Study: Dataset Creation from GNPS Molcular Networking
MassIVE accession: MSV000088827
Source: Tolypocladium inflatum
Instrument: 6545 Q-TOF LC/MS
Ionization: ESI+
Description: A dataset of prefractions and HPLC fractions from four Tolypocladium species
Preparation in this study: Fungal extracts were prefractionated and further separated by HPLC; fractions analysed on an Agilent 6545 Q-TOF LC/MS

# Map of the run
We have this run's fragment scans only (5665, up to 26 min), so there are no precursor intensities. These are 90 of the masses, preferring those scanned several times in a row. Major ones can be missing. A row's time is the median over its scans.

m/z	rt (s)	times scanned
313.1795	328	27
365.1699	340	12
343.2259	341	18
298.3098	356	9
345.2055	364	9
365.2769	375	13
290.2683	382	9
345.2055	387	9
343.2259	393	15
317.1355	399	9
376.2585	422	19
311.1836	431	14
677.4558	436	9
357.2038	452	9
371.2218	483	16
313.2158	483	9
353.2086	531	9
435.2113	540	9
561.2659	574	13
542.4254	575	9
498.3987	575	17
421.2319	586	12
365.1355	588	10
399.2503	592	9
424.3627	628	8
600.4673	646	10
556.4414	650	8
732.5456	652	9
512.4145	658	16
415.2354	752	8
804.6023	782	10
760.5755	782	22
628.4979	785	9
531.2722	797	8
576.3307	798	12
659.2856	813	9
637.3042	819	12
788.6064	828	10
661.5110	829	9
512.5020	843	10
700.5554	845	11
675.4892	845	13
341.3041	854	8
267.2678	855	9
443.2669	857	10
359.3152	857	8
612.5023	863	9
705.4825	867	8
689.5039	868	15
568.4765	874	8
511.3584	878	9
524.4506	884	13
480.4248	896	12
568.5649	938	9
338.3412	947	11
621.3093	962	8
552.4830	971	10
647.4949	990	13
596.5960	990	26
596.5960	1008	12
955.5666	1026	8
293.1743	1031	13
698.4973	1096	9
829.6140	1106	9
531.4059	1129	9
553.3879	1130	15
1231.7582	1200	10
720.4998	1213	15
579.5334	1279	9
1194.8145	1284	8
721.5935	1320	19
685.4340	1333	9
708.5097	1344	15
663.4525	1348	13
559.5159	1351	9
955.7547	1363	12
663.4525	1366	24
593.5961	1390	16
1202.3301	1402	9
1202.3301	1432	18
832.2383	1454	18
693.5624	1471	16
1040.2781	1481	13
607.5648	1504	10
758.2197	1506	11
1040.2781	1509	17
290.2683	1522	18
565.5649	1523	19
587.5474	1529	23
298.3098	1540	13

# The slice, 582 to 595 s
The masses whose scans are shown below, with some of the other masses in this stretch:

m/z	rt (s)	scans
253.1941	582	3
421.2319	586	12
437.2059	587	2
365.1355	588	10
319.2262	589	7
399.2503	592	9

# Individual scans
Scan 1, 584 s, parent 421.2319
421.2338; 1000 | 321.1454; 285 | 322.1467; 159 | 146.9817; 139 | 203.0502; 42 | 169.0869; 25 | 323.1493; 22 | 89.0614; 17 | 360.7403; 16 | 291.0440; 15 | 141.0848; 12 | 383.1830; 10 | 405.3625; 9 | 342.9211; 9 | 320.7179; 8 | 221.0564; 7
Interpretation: [M+Na]+ of C18H39O7P; best candidate, uncertain: Tri(butoxyethyl)phosphate, CCCCOCCOP(=O)(OCCOCCCC)OCCOCCCC. Confidence 0.60. Likely class: Organic phosphoric acids and derivatives. This scan alone may not settle the call.
Chance of each structure for C18H39O7P [M+Na]+: 0.64 Tri(butoxyethyl)phosphate, CCCCOCCOP(=O)(OCCOCCCC)OCCOCCCC; 0.08 tris[2-(2-methylpropoxy)ethyl] phosphate, CC(C)COCCOP(=O)(OCCOCC(C)C)OCCOCC(C)C; 0.28 something else
Annotated peaks: 146.9817: C2H5NaO4P+; 321.1454: C12H27NaO6P+ loss of C6H12O; 421.2338: C18H39NaO7P+ precursor

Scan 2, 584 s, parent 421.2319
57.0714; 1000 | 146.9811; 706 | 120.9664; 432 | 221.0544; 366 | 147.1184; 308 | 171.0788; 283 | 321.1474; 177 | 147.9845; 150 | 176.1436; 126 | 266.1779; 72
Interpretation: The ion is C18H39NaO7P+. Much of the strong signal is not assigned to this ion.

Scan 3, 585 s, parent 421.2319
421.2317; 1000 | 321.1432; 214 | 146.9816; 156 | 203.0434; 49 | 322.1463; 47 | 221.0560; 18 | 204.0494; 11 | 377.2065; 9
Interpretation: Ion C18H39NaO7P+, likely [M+Na]+ of C18H39O7P; structure open. Confidence 0.99.
Chance of each structure for C18H39O7P [M+Na]+: 0.17 Tri(butoxyethyl)phosphate, CCCCOCCOP(=O)(OCCOCCCC)OCCOCCCC; 0.83 something else
Annotated peaks: 146.9816: C2H5NaO4P+; 203.0434: C6H13NaO4P+; 321.1432: C12H27NaO6P+ loss of C6H12O; 421.2317: C18H39NaO7P+ precursor

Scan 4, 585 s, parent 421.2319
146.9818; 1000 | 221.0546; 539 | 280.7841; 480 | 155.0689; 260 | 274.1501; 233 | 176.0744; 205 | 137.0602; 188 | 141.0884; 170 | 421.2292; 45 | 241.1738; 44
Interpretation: [M+Na]+ of C18H39O7P; best candidate, uncertain: Tri(butoxyethyl)phosphate, CCCCOCCOP(=O)(OCCOCCCC)OCCOCCCC. Confidence 0.64.
Chance of each structure for C18H39O7P [M+Na]+: 0.69 Tri(butoxyethyl)phosphate, CCCCOCCOP(=O)(OCCOCCCC)OCCOCCCC; 0.31 something else
Annotated peaks: 137.0602: C8H9O2+; 141.0884: C6H14NaO2+; 146.9818: C2H5NaO4P+; 221.0546: C6H15NaO5P+; 421.2292: C18H39NaO7P+ precursor

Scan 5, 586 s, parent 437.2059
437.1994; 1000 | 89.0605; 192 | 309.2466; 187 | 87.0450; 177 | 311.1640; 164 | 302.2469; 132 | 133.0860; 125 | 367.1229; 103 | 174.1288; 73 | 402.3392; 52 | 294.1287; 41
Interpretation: Elutes with scan 1, and together they fit one molecule, C18H39O7P, as [M+Na]+ there and [M+K]+ here. Without that clue: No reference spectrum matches. No confident formula. Fragments with one fitting formula: 133.0860 C6H13O3+, 89.0605 C4H9O2+, 87.0450 C4H7O2+.

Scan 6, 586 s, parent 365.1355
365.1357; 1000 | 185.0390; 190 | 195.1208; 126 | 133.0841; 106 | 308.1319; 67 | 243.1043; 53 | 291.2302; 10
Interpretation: Ion formula probably C20H22NaO5+. This scan alone may not settle the call.

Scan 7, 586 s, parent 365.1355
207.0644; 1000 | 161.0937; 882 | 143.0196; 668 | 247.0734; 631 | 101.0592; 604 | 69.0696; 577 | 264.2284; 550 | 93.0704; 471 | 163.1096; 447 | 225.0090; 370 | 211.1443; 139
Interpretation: Ion formula probably C20H22NaO5+. This scan alone may not settle the call. Confidence 0.69.
Annotated peaks: 69.0696: C5H9+; 93.0704: C7H9+; 101.0592: C5H9O2+; 161.0937: C9H14NaO+; 163.1096: C9H16NaO+; 207.0644: C11H11O4+ loss of C9H11NaO

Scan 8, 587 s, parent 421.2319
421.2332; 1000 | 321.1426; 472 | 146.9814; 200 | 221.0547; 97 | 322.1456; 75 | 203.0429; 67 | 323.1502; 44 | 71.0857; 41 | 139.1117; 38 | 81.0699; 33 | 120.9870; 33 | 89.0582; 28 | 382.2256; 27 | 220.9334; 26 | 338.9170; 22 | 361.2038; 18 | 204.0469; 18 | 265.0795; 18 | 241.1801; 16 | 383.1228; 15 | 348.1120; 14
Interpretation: Tentative: Tri(butoxyethyl)phosphate (C18H39O7P, [M+Na]+), CCCCOCCOP(=O)(OCCOCCCC)OCCOCCCC, or a close isomer.
Annotated peaks: 146.9814: C2H5NaO4P+; 203.0429: C6H13NaO4P+; 221.0547: C6H15NaO5P+; 241.1801: C14H25O3+; 321.1426: C12H27NaO6P+ loss of C6H12O; 421.2332: C18H39NaO7P+ precursor

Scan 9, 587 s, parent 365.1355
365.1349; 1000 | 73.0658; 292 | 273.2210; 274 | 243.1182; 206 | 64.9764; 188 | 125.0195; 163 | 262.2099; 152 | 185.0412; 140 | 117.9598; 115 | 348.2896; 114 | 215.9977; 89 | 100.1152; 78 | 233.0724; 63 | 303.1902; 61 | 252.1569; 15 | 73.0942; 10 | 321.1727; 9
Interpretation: Ion formula probably C20H22NaO5+. This scan alone may not settle the call.

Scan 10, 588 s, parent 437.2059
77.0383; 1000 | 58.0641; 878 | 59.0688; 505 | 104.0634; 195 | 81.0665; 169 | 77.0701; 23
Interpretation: Elutes with scan 1, and together they fit one molecule, C18H39O7P, as [M+Na]+ there and [M+K]+ here. That would make the ion C18H39KO7P+.

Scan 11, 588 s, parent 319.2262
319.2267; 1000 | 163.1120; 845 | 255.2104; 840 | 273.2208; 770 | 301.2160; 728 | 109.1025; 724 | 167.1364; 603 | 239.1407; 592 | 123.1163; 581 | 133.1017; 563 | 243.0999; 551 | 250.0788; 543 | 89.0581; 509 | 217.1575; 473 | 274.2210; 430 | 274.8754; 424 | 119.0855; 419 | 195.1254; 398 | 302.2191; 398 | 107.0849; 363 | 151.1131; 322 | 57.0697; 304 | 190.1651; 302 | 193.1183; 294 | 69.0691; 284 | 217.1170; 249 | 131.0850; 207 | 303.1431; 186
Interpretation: Ion C20H31O3+, likely [M+H]+ of C20H30O3; structure open.

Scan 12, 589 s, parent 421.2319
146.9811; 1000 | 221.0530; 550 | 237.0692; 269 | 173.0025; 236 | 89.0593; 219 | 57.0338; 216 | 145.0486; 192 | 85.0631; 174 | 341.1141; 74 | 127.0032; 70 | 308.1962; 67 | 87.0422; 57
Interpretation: [M+Na]+ of C18H39O7P; best candidate, uncertain: Tri(butoxyethyl)phosphate, CCCCOCCOP(=O)(OCCOCCCC)OCCOCCCC. Confidence 0.54.
Chance of each structure for C18H39O7P [M+Na]+: 0.59 Tri(butoxyethyl)phosphate, CCCCOCCOP(=O)(OCCOCCCC)OCCOCCCC; 0.41 something else
Annotated peaks: 57.0338: C3H5O+; 89.0593: C4H9O2+; 127.0032: C5H3O4+; 145.0486: C6H9O4+; 146.9811: C2H5NaO4P+

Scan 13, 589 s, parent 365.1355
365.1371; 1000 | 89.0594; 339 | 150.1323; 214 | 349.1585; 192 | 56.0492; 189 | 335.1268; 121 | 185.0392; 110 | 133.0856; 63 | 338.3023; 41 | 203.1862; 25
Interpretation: Ion formula probably C20H22NaO5+. This scan alone may not settle the call.

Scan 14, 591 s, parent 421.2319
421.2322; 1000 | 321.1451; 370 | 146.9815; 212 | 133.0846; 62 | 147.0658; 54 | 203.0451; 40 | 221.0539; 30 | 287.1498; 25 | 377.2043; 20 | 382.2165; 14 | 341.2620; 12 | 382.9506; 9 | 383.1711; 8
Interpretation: Ion C18H39NaO7P+, likely [M+Na]+ of C18H39O7P; structure open. Confidence 0.97.
Chance of each structure for C18H39O7P [M+Na]+: 0.17 Tri(butoxyethyl)phosphate, CCCCOCCOP(=O)(OCCOCCCC)OCCOCCCC; 0.83 something else
Annotated peaks: 146.9815: C2H5NaO4P+; 147.0658: C6H11O4+; 203.0451: C6H13NaO4P+; 221.0539: C6H15NaO5P+; 321.1451: C12H27NaO6P+ loss of C6H12O; 377.2043: C16H35NaO6P+ loss of C2H4O; 421.2322: C18H39NaO7P+ precursor

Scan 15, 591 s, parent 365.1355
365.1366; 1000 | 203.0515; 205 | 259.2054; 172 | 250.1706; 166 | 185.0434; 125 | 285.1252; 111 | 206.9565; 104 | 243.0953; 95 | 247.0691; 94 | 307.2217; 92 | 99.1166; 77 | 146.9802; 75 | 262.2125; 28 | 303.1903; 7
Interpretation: Ion formula probably C20H22NaO5+. This scan alone may not settle the call.

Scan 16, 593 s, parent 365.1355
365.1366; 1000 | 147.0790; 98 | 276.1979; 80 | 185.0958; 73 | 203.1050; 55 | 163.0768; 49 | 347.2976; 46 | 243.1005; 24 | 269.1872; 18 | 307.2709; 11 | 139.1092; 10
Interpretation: Ion formula probably C20H22NaO5+. This scan alone may not settle the call.

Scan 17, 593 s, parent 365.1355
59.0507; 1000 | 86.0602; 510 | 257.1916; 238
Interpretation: Ion formula probably C20H22NaO5+. This scan alone may not settle the call. Much of the strong signal is not assigned to this ion.

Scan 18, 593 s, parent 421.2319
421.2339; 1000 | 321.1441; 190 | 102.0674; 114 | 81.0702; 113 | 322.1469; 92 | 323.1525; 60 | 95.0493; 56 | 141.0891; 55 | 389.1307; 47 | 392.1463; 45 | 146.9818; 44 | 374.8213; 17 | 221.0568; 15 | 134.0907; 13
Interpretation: Likely Tri(butoxyethyl)phosphate, CCCCOCCOP(=O)(OCCOCCCC)OCCOCCCC (C18H39O7P, [M+Na]+). Confidence 0.87.
Chance of each structure for C18H39O7P [M+Na]+: 0.92 Tri(butoxyethyl)phosphate, CCCCOCCOP(=O)(OCCOCCCC)OCCOCCCC; 0.08 something else
Annotated peaks: 81.0702: C6H9+; 95.0493: C6H7O+; 141.0891: C6H14NaO2+; 146.9818: C2H5NaO4P+; 321.1441: C12H27NaO6P+ loss of C6H12O; 421.2339: C18H39NaO7P+ precursor

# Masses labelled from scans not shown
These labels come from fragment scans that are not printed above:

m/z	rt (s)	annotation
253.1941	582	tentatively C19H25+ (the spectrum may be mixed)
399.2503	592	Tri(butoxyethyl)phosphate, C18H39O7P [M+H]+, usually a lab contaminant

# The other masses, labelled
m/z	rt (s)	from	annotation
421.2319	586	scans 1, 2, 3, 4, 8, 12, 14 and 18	likely Tri(butoxyethyl)phosphate, C18H39O7P [M+Na]+, usually a lab contaminant
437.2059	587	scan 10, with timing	probably [M+K]+ of the molecule that gives 421.2319 (likely Tri(butoxyethyl)phosphate), usually a lab contaminant
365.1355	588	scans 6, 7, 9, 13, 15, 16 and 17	tentatively C20H22NaO5+
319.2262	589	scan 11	probably C20H30O3 [M+H]+

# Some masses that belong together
- At 586 s, 2 masses probably come from one molecule, likely Tri(butoxyethyl)phosphate (C18H39O7P), usually a lab contaminant: 421.2319 [M+Na]+ and 437.2059 [M+K]+.